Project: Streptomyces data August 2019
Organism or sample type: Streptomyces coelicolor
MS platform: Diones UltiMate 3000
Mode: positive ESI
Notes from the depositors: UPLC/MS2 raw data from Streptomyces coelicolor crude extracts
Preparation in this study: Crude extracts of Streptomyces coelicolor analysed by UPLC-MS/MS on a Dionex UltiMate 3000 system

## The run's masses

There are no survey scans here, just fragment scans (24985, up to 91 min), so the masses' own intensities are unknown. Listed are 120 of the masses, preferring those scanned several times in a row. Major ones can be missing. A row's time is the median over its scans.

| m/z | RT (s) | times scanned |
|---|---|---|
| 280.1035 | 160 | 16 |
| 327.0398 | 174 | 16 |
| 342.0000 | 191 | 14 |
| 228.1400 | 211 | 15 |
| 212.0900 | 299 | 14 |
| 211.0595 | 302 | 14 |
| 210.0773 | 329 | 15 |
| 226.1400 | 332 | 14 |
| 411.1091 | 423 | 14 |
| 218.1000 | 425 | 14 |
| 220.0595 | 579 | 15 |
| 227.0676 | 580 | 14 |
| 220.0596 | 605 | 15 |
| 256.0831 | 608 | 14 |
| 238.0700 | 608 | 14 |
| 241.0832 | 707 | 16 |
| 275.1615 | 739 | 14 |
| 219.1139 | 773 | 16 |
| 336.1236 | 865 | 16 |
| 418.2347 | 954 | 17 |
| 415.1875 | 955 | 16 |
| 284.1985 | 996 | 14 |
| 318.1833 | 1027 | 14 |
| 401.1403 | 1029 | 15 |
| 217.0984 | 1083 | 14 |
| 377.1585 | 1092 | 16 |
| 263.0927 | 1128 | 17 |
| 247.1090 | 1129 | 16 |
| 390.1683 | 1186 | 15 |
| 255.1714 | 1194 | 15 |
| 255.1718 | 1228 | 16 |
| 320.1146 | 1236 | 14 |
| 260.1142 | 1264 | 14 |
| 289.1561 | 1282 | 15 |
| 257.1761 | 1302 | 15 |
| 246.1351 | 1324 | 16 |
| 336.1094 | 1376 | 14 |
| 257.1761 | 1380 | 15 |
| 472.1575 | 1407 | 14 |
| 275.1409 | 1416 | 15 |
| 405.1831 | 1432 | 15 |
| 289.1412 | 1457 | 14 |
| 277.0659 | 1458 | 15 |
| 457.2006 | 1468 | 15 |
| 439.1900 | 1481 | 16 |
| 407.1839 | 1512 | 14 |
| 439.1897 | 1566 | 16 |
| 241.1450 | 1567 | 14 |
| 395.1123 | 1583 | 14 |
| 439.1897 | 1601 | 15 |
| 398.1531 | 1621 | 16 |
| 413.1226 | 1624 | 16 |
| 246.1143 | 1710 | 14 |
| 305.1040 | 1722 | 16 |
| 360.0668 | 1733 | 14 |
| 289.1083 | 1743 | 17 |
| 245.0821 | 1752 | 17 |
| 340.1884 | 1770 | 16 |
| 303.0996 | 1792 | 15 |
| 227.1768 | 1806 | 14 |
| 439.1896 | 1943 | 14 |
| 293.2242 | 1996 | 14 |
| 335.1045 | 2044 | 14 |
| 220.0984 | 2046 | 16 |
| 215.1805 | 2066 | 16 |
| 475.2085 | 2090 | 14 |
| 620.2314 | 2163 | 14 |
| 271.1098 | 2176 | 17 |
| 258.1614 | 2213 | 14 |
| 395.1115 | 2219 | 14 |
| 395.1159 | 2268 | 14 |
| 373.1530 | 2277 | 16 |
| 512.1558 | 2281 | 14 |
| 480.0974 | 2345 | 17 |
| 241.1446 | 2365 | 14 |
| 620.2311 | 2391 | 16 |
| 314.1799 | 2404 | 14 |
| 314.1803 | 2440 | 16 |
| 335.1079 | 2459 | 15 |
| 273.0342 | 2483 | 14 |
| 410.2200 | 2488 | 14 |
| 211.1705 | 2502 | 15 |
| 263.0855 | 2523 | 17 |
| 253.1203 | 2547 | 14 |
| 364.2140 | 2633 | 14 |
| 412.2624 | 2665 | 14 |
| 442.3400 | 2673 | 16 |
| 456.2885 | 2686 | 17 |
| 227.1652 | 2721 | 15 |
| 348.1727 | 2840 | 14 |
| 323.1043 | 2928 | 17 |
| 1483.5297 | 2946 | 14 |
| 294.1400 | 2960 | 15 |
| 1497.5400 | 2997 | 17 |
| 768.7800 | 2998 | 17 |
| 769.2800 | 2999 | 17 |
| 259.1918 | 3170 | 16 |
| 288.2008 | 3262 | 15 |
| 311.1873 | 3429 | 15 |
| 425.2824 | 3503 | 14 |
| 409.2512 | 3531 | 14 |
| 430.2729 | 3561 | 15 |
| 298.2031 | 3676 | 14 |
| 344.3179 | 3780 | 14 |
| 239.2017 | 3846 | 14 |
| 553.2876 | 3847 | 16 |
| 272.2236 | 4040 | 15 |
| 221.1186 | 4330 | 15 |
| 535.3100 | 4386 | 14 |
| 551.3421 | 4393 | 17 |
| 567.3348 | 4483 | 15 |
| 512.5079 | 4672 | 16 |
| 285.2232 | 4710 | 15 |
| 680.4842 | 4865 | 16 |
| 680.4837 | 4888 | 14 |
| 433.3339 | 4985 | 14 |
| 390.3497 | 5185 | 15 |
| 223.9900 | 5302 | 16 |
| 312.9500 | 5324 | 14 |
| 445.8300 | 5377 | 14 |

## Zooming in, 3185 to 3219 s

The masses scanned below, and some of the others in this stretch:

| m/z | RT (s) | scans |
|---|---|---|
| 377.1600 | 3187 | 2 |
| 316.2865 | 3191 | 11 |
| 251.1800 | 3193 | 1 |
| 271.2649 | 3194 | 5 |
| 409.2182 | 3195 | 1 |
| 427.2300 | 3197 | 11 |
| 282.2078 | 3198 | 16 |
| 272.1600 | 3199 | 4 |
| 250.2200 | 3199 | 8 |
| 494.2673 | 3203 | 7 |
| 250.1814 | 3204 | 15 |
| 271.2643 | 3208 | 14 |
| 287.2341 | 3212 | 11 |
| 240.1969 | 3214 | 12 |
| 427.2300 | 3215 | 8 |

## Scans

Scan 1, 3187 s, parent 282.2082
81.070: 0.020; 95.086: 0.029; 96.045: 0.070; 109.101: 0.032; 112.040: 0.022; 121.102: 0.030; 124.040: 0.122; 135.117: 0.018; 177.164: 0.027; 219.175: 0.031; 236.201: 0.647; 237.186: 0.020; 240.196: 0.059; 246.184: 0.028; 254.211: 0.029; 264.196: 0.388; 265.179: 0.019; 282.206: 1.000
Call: The ion is C16H28NO3+. Estimated probability 0.99.
Annotated peaks: 95.086: C7H11+; 96.045: C5H6NO+; 109.101: C8H13+; 121.102: C9H13+; 124.040: C6H6NO2+; 177.164: C13H21+; 219.175: C15H23O+ (CH5NO2 lost); 236.201: C15H26NO+ (CH2O2 lost); 240.196: C14H26NO2+ (C2H2O lost); 254.211: C15H28NO2+ (CO lost); 264.196: C16H26NO2+ (H2O lost); 282.206: C16H28NO3+ (precursor)

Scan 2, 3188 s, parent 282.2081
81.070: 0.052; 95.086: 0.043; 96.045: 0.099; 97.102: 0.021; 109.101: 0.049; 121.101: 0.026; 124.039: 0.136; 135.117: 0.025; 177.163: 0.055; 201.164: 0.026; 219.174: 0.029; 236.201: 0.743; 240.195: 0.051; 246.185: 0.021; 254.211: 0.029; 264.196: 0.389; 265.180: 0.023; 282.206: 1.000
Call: The ion is C16H28NO3+. Estimated probability 0.99.
Annotated peaks: 81.070: C6H9+; 95.086: C7H11+; 96.045: C5H6NO+; 109.101: C8H13+; 124.039: C6H6NO2+; 177.163: C13H21+; 236.201: C15H26NO+ (CH2O2 lost); 240.195: C14H26NO2+ (C2H2O lost); 264.196: C16H26NO2+ (H2O lost); 282.206: C16H28NO3+ (precursor)

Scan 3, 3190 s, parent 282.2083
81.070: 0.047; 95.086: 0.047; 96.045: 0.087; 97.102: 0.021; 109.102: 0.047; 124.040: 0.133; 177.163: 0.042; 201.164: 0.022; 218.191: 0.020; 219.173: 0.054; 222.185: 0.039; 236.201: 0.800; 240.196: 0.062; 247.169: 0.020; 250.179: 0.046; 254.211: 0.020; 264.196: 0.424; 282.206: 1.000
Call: The ion is C16H28NO3+. Estimated probability 0.99.
Annotated peaks: 81.070: C6H9+; 95.086: C7H11+; 96.045: C5H6NO+; 109.102: C8H13+; 124.040: C6H6NO2+; 177.163: C13H21+; 222.185: C14H24NO+ (C2H4O2 lost); 236.201: C15H26NO+ (CH2O2 lost); 240.196: C14H26NO2+ (C2H2O lost); 264.196: C16H26NO2+ (H2O lost); 282.206: C16H28NO3+ (precursor)

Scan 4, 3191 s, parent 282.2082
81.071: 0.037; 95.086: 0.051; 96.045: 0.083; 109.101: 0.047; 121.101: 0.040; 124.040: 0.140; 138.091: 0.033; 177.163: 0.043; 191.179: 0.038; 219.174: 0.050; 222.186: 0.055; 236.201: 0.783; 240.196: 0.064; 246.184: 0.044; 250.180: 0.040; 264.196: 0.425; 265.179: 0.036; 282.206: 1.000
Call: The ion is C16H28NO3+. Estimated probability 0.99.
Annotated peaks: 81.071: C6H9+; 95.086: C7H11+; 96.045: C5H6NO+; 109.101: C8H13+; 121.101: C9H13+; 124.040: C6H6NO2+; 138.091: C8H12NO+; 177.163: C13H21+; 219.174: C15H23O+ (CH5NO2 lost); 222.186: C14H24NO+ (C2H4O2 lost); 236.201: C15H26NO+ (CH2O2 lost); 240.196: C14H26NO2+ (C2H2O lost); 250.180: C15H24NO2+ (CH4O lost); 264.196: C16H26NO2+ (H2O lost); 265.179: C16H25O3+ (NH3 lost); 282.206: C16H28NO3+ (precursor)

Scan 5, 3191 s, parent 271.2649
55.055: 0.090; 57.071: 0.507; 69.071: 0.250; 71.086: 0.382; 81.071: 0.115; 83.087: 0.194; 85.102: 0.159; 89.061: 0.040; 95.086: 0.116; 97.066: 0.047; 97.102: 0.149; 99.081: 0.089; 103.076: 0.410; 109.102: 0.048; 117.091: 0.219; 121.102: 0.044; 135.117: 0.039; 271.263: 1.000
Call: Ion C17H35O2+, likely [M+H]+ of C17H34O2; structure open. Estimated probability 0.99. Likely class: Fatty Acyls.
Ranked candidates for C17H34O2 [M+H]+: Methyl hexadecanoate, CCCCCCCCCCCCCCCC(=O)OC, p=0.38; something else, p=0.62
Annotated peaks: 55.055: C4H7+; 57.071: C4H9+; 69.071: C5H9+; 71.086: C5H11+; 81.071: C6H9+; 83.087: C6H11+; 85.102: C6H13+; 95.086: C7H11+; 97.066: C6H9O+; 97.102: C7H13+; 99.081: C6H11O+; 103.076: C5H11O2+; 109.102: C8H13+; 117.091: C6H13O2+; 121.102: C9H13+; 135.117: C10H15+; 271.263: C17H35O2+ (precursor)

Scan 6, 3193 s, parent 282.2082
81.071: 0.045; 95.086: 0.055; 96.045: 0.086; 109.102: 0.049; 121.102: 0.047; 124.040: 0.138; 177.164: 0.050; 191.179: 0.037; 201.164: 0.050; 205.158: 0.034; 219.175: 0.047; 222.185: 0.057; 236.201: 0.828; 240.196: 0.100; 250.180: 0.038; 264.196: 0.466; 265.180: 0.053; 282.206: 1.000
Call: The ion is C16H28NO3+. Estimated probability 0.99.
Annotated peaks: 81.071: C6H9+; 95.086: C7H11+; 96.045: C5H6NO+; 109.102: C8H13+; 121.102: C9H13+; 124.040: C6H6NO2+; 177.164: C13H21+; 191.179: C14H23+ (C2H5NO3 lost); 201.164: C15H21+; 219.175: C15H23O+ (CH5NO2 lost); 222.185: C14H24NO+ (C2H4O2 lost); 236.201: C15H26NO+ (CH2O2 lost); 240.196: C14H26NO2+ (C2H2O lost); 250.180: C15H24NO2+ (CH4O lost); 264.196: C16H26NO2+ (H2O lost); 265.180: C16H25O3+ (NH3 lost); 282.206: C16H28NO3+ (precursor)

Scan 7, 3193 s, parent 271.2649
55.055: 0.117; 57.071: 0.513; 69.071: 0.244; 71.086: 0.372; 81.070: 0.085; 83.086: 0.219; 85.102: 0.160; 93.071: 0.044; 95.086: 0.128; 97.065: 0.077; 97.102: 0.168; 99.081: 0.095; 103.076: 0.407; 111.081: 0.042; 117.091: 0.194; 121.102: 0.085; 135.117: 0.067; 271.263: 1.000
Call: Ion C17H35O2+, likely [M+H]+ of C17H34O2; structure open. Estimated probability 0.99. Likely class: Fatty Acyls.
Ranked candidates for C17H34O2 [M+H]+: Methyl hexadecanoate, CCCCCCCCCCCCCCCC(=O)OC, p=0.38; something else, p=0.62
Annotated peaks: 55.055: C4H7+; 57.071: C4H9+; 69.071: C5H9+; 71.086: C5H11+; 81.070: C6H9+; 83.086: C6H11+; 85.102: C6H13+; 93.071: C7H9+; 95.086: C7H11+; 97.065: C6H9O+; 97.102: C7H13+; 99.081: C6H11O+; 103.076: C5H11O2+; 111.081: C7H11O+; 117.091: C6H13O2+; 121.102: C9H13+; 135.117: C10H15+; 271.263: C17H35O2+ (precursor)

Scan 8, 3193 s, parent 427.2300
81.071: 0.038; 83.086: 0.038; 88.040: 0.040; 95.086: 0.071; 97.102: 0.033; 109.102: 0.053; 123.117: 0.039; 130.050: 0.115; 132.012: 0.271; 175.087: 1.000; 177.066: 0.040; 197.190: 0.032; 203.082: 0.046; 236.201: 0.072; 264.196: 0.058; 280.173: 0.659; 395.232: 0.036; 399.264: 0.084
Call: Low-mass fragments fit 130.050 C5H8NO3+, 109.102 C8H13+, 95.086 C7H11+.

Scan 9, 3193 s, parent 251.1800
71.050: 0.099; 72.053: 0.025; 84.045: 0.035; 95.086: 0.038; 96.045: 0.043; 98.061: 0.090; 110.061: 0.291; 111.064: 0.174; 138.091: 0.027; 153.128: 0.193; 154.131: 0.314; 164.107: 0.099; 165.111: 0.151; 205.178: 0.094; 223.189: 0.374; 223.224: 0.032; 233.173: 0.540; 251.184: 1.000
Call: Low-mass fragments fit 95.086 C7H11+.

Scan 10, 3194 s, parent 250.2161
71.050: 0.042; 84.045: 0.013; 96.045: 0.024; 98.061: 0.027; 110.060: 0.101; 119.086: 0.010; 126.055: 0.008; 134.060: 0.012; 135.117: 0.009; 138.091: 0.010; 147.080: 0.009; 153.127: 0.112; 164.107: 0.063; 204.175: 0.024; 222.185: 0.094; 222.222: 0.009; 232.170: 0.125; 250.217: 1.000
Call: Low-mass fragments fit 135.117 C10H15+, 119.086 C9H11+, 110.060 C6H8NO+, 98.061 C5H8NO+, 96.045 C5H6NO+, 84.045 C4H6NO+, 71.050 C4H7O+.

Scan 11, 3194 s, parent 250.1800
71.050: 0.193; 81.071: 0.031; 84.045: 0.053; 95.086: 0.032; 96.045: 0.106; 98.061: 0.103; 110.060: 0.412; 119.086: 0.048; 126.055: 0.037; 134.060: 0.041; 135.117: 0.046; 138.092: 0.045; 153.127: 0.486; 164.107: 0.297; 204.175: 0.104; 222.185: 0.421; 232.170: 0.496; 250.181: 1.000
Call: Best ion formula, uncertain: C15H24NO2+. Estimated probability 0.80.
Annotated peaks: 71.050: C4H7O+; 81.071: C6H9+; 84.045: C4H6NO+; 95.086: C7H11+; 96.045: C5H6NO+; 98.061: C5H8NO+; 110.060: C6H8NO+; 119.086: C9H11+; 126.055: C6H8NO2+; 134.060: C8H8NO+; 135.117: C10H15+; 138.092: C8H12NO+; 153.127: C10H17O+ (C5H7NO lost); 164.107: C10H14NO+ (C5H10O lost); 204.175: C14H22N+ (CH2O2 lost); 222.185: C14H24NO+ (CO lost); 232.170: C15H22NO+ (H2O lost); 250.181: C15H24NO2+ (precursor)

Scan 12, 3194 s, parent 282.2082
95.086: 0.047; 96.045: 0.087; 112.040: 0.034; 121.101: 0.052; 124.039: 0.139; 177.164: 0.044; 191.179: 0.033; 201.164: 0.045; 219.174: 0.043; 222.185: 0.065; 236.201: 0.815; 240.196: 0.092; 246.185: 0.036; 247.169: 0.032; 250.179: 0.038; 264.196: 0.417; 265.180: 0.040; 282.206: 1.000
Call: The ion is C16H28NO3+. Estimated probability 0.99.
Annotated peaks: 95.086: C7H11+; 96.045: C5H6NO+; 112.040: C5H6NO2+; 121.101: C9H13+; 124.039: C6H6NO2+; 177.164: C13H21+; 191.179: C14H23+ (C2H5NO3 lost); 201.164: C15H21+; 219.174: C15H23O+ (CH5NO2 lost); 222.185: C14H24NO+ (C2H4O2 lost); 236.201: C15H26NO+ (CH2O2 lost); 240.196: C14H26NO2+ (C2H2O lost); 246.185: C16H24NO+ (2 H2O lost); 264.196: C16H26NO2+ (H2O lost); 265.180: C16H25O3+ (NH3 lost); 282.206: C16H28NO3+ (precursor)

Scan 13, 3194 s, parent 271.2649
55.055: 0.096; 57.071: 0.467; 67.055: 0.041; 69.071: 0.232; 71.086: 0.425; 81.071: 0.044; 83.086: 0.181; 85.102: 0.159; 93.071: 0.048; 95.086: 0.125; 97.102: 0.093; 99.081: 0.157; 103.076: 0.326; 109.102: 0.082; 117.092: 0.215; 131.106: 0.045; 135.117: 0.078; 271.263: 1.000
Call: Ion C17H35O2+, likely [M+H]+ of C17H34O2; structure open. Estimated probability 0.98. Likely class: Fatty Acyls.
Ranked candidates for C17H34O2 [M+H]+: Methyl hexadecanoate, CCCCCCCCCCCCCCCC(=O)OC, p=0.38; something else, p=0.62
Annotated peaks: 55.055: C4H7+; 57.071: C4H9+; 67.055: C5H7+; 69.071: C5H9+; 71.086: C5H11+; 81.071: C6H9+; 83.086: C6H11+; 85.102: C6H13+; 93.071: C7H9+; 95.086: C7H11+; 97.102: C7H13+; 99.081: C6H11O+; 103.076: C5H11O2+; 109.102: C8H13+; 117.092: C6H13O2+; 131.106: C7H15O2+; 135.117: C10H15+; 271.263: C17H35O2+ (precursor)

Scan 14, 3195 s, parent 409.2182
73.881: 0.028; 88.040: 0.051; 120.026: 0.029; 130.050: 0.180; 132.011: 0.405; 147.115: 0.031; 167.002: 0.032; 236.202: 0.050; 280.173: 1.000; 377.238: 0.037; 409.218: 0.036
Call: Best ion formula, uncertain: C21H33N2O4S+. Estimated probability 0.57.
Annotated peaks: 88.040: C3H6NO2+; 130.050: C5H8NO3+; 132.011: C4H6NO2S+; 236.202: C15H26NO+; 280.173: C16H26NOS+; 409.218: C21H33N2O4S+ (precursor)

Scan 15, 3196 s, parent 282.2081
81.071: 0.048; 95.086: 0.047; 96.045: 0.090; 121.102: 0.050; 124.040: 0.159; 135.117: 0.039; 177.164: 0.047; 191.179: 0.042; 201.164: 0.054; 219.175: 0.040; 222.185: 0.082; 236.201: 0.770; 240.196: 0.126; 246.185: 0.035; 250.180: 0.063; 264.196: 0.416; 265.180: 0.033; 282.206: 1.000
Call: The ion is C16H28NO3+. Estimated probability 0.99.
Annotated peaks: 81.071: C6H9+; 95.086: C7H11+; 96.045: C5H6NO+; 121.102: C9H13+; 124.040: C6H6NO2+; 135.117: C10H15+; 177.164: C13H21+; 191.179: C14H23+ (C2H5NO3 lost); 201.164: C15H21+; 219.175: C15H23O+ (CH5NO2 lost); 222.185: C14H24NO+ (C2H4O2 lost); 236.201: C15H26NO+ (CH2O2 lost); 240.196: C14H26NO2+ (C2H2O lost); 246.185: C16H24NO+ (2 H2O lost); 250.180: C15H24NO2+ (CH4O lost); 264.196: C16H26NO2+ (H2O lost); 265.180: C16H25O3+ (NH3 lost); 282.206: C16H28NO3+ (precursor)

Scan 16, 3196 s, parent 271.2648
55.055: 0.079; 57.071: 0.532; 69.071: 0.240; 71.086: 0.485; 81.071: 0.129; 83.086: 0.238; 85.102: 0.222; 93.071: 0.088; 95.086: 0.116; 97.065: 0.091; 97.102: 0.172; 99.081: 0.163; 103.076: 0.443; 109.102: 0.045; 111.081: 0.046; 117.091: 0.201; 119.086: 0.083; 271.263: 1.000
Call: Ion C17H35O2+, likely [M+H]+ of C17H34O2; structure open. Estimated probability 0.98. Likely class: Fatty Acyls.
Ranked candidates for C17H34O2 [M+H]+: Methyl hexadecanoate, CCCCCCCCCCCCCCCC(=O)OC, p=0.38; something else, p=0.62
Annotated peaks: 55.055: C4H7+; 57.071: C4H9+; 69.071: C5H9+; 71.086: C5H11+; 81.071: C6H9+; 83.086: C6H11+; 85.102: C6H13+; 93.071: C7H9+; 95.086: C7H11+; 97.065: C6H9O+; 97.102: C7H13+; 99.081: C6H11O+; 103.076: C5H11O2+; 109.102: C8H13+; 111.081: C7H11O+; 117.091: C6H13O2+; 271.263: C17H35O2+ (precursor)

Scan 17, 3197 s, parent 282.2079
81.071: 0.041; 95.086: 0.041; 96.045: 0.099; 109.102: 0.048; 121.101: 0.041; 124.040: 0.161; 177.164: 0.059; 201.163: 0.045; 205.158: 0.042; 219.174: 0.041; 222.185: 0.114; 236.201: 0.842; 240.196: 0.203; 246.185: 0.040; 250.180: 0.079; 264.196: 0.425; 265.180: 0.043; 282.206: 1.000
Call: The ion is C16H28NO3+. Estimated probability 0.99.
Annotated peaks: 81.071: C6H9+; 95.086: C7H11+; 96.045: C5H6NO+; 109.102: C8H13+; 121.101: C9H13+; 124.040: C6H6NO2+; 177.164: C13H21+; 201.163: C15H21+; 205.158: C14H21O+ (C2H7NO2 lost); 219.174: C15H23O+ (CH5NO2 lost); 222.185: C14H24NO+ (C2H4O2 lost); 236.201: C15H26NO+ (CH2O2 lost); 240.196: C14H26NO2+ (C2H2O lost); 246.185: C16H24NO+ (2 H2O lost); 250.180: C15H24NO2+ (CH4O lost); 264.196: C16H26NO2+ (H2O lost); 265.180: C16H25O3+ (NH3 lost); 282.206: C16H28NO3+ (precursor)

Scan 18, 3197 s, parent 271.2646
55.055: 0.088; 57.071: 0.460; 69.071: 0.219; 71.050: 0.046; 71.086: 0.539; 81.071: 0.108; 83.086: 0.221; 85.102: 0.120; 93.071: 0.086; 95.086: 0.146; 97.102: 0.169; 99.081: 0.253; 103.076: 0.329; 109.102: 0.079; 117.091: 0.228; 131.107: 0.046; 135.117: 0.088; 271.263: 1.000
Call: Ion C17H35O2+, likely [M+H]+ of C17H34O2; structure open. Estimated probability 0.97. Likely class: Fatty Acyls.
Ranked candidates for C17H34O2 [M+H]+: Methyl hexadecanoate, CCCCCCCCCCCCCCCC(=O)OC, p=0.37; something else, p=0.63
Annotated peaks: 55.055: C4H7+; 57.071: C4H9+; 69.071: C5H9+; 71.050: C4H7O+; 71.086: C5H11+; 81.071: C6H9+; 83.086: C6H11+; 85.102: C6H13+; 93.071: C7H9+; 95.086: C7H11+; 97.102: C7H13+; 99.081: C6H11O+; 103.076: C5H11O2+; 109.102: C8H13+; 117.091: C6H13O2+; 131.107: C7H15O2+; 135.117: C10H15+; 271.263: C17H35O2+ (precursor)

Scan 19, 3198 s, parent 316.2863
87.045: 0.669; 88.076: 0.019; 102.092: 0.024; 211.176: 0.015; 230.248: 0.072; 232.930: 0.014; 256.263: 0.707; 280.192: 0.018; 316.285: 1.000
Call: [M+H]+ of C18H37NO3; a weak lead is 2-[dodecyl(2-hydroxyethyl)amino]ethyl acetate, CCCCCCCCCCCCN(CCO)CCOC(C)=O or something close to it. Estimated probability 0.58.
Annotated peaks: 87.045: C4H7O2+; 230.248: C14H32NO+ (C4H6O2 lost); 256.263: C16H34NO+ (C2H4O2 lost); 316.285: C18H38NO3+ (precursor)

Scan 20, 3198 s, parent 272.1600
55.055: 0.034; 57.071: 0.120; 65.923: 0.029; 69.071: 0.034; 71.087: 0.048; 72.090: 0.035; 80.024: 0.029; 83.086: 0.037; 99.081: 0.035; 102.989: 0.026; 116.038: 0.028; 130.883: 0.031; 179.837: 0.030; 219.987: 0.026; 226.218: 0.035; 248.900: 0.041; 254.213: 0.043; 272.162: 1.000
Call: Low-mass fragments fit 99.081 C6H11O+, 83.086 C6H11+, 80.024 C3H2N3+, 71.087 C5H11+, 69.071 C5H9+, 57.071 C4H9+, 55.055 C4H7+.

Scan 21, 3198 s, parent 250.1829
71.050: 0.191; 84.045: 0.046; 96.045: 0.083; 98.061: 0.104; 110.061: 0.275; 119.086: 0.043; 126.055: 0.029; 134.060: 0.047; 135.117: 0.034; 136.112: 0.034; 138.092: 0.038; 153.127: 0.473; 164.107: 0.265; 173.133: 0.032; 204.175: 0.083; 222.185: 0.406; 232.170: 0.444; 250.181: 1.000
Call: The ion is C15H24NO2+. Estimated probability 1.00.
Annotated peaks: 71.050: C4H7O+; 84.045: C4H6NO+; 96.045: C5H6NO+; 98.061: C5H8NO+; 110.061: C6H8NO+; 119.086: C9H11+; 126.055: C6H8NO2+; 134.060: C8H8NO+; 135.117: C10H15+; 136.112: C9H14N+; 138.092: C8H12NO+; 153.127: C10H17O+ (C5H7NO lost); 164.107: C10H14NO+ (C5H10O lost); 173.133: C13H17+ (C2H7NO2 lost); 204.175: C14H22N+ (CH2O2 lost); 222.185: C14H24NO+ (CO lost); 232.170: C15H22NO+ (H2O lost); 250.181: C15H24NO2+ (precursor)

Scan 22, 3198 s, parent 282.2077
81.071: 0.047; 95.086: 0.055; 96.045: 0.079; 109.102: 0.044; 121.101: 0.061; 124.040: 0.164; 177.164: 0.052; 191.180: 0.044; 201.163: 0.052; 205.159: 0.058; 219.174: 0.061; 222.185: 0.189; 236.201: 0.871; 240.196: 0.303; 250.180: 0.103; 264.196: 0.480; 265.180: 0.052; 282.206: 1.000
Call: The ion is C16H28NO3+. Estimated probability 0.99.
Annotated peaks: 81.071: C6H9+; 95.086: C7H11+; 96.045: C5H6NO+; 109.102: C8H13+; 121.101: C9H13+; 124.040: C6H6NO2+; 177.164: C13H21+; 191.180: C14H23+ (C2H5NO3 lost); 201.163: C15H21+; 205.159: C14H21O+ (C2H7NO2 lost); 219.174: C15H23O+ (CH5NO2 lost); 222.185: C14H24NO+ (C2H4O2 lost); 236.201: C15H26NO+ (CH2O2 lost); 240.196: C14H26NO2+ (C2H2O lost); 250.180: C15H24NO2+ (CH4O lost); 264.196: C16H26NO2+ (H2O lost); 265.180: C16H25O3+ (NH3 lost); 282.206: C16H28NO3+ (precursor)

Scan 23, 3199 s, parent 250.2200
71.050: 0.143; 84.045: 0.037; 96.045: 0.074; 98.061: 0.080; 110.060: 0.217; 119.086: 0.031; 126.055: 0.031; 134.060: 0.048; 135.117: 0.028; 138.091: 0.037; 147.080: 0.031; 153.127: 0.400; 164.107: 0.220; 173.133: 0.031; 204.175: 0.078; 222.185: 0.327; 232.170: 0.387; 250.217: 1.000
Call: Ion C16H28NO+, likely [M+H]+ of C16H27NO; structure open. Estimated probability 0.72.
Annotated peaks: 71.050: C4H7O+; 84.045: C4H6NO+; 96.045: C5H6NO+; 98.061: C5H8NO+; 110.060: C6H8NO+; 119.086: C9H11+; 135.117: C10H15+; 138.091: C8H12NO+; 153.127: C10H17O+ (C6H11N lost); 164.107: C10H14NO+ (C6H14 lost); 173.133: C13H17+; 204.175: C14H22N+ (C2H6O lost); 222.185: C14H24NO+ (C2H4 lost); 250.217: C16H28NO+ (precursor)

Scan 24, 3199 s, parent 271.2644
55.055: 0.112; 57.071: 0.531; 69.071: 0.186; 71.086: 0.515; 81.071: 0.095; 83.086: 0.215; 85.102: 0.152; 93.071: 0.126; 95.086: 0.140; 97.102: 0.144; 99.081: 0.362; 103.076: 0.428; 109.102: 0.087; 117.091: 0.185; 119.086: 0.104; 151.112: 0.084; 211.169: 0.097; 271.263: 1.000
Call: Ion C17H35O2+, likely [M+H]+ of C17H34O2; structure open. Estimated probability 0.96. Likely class: Fatty Acyls.
Ranked candidates for C17H34O2 [M+H]+: Methyl hexadecanoate, CCCCCCCCCCCCCCCC(=O)OC, p=0.37; something else, p=0.63
Annotated peaks: 55.055: C4H7+; 57.071: C4H9+; 69.071: C5H9+; 71.086: C5H11+; 81.071: C6H9+; 83.086: C6H11+; 85.102: C6H13+; 93.071: C7H9+; 95.086: C7H11+; 97.102: C7H13+; 99.081: C6H11O+; 103.076: C5H11O2+; 109.102: C8H13+; 117.091: C6H13O2+; 271.263: C17H35O2+ (precursor)

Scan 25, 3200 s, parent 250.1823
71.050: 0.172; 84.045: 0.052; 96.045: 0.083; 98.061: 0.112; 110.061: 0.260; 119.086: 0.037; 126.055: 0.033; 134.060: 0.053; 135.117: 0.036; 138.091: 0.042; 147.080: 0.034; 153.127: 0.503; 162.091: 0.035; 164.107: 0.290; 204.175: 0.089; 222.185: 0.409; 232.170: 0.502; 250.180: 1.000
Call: The ion is C15H24NO2+. Estimated probability 1.00.
Annotated peaks: 71.050: C4H7O+; 84.045: C4H6NO+; 96.045: C5H6NO+; 98.061: C5H8NO+; 110.061: C6H8NO+; 119.086: C9H11+; 126.055: C6H8NO2+; 134.060: C8H8NO+; 135.117: C10H15+; 138.091: C8H12NO+; 147.080: C10H11O+; 153.127: C10H17O+ (C5H7NO lost); 162.091: C10H12NO+ (C5H12O lost); 164.107: C10H14NO+ (C5H10O lost); 204.175: C14H22N+ (CH2O2 lost); 222.185: C14H24NO+ (CO lost); 232.170: C15H22NO+ (H2O lost); 250.180: C15H24NO2+ (precursor)

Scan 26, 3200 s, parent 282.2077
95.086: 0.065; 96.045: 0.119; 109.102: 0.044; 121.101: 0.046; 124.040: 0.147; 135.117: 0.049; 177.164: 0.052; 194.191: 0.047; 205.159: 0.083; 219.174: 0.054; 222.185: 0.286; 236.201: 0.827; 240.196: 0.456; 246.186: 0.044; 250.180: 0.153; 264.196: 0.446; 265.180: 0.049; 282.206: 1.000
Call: The ion is C16H28NO3+. Estimated probability 0.99.
Annotated peaks: 95.086: C7H11+; 96.045: C5H6NO+; 109.102: C8H13+; 121.101: C9H13+; 124.040: C6H6NO2+; 135.117: C10H15+; 177.164: C13H21+; 194.191: C13H24N+ (C3H4O3 lost); 205.159: C14H21O+ (C2H7NO2 lost); 219.174: C15H23O+ (CH5NO2 lost); 222.185: C14H24NO+ (C2H4O2 lost); 236.201: C15H26NO+ (CH2O2 lost); 240.196: C14H26NO2+ (C2H2O lost); 246.186: C16H24NO+ (2 H2O lost); 250.180: C15H24NO2+ (CH4O lost); 264.196: C16H26NO2+ (H2O lost); 265.180: C16H25O3+ (NH3 lost); 282.206: C16H28NO3+ (precursor)

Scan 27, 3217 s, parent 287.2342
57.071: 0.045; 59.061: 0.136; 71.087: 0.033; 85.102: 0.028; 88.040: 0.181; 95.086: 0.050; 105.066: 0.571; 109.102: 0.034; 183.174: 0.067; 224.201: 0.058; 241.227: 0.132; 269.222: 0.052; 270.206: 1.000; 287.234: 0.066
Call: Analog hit: Asn-C12:0 | CCCCCCCCCCCC(=O)NC(CC(N)=O)C(=O)O | [M+H]+ | delta -27.9949 | -CO. (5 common, 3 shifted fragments) Ion C15H31N2O3+, neutral C15H30N2O3. Treat the relationship as a lead only.
Annotated peaks: 59.061: C2H7N2+; 85.102: C6H13+; 88.040: C3H6NO2+; 95.086: C7H11+; 105.066: C3H9N2O2+; 109.102: C8H13+; 183.174: C12H23O+; 269.222: C15H29N2O2+ (H2O lost); 270.206: C15H28NO3+ (NH3 lost); 287.234: C15H31N2O3+ (precursor)

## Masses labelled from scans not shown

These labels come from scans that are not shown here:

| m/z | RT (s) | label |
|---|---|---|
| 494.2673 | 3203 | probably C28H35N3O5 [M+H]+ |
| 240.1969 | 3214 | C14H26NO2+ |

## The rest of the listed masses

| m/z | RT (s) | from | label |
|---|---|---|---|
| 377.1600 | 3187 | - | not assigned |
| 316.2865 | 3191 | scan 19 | tentatively 2-[dodecyl(2-hydroxyethyl)amino]ethyl acetate or an isomer, C18H37NO3 [M+H]+, usually a lab contaminant |
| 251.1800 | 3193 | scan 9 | not assigned |
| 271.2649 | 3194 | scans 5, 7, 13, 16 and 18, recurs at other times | probably C17H34O2 [M+H]+ (perhaps background, or a peak's tail) |
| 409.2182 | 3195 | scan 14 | tentatively C21H33N2O4S+ |
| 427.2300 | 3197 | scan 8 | not assigned |
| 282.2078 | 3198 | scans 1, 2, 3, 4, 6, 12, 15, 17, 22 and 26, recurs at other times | C16H28NO3+ (perhaps background, or a peak's tail) |
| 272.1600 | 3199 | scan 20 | not assigned |
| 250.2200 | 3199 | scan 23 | probably C16H27NO [M+H]+ |
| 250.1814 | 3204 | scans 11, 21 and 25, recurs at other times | tentatively C15H24NO2+ (perhaps background, or a peak's tail) |
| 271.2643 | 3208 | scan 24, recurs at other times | probably C17H34O2 [M+H]+ (perhaps background, or a peak's tail) |
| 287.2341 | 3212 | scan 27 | probably C15H30N2O3 [M+H]+ |
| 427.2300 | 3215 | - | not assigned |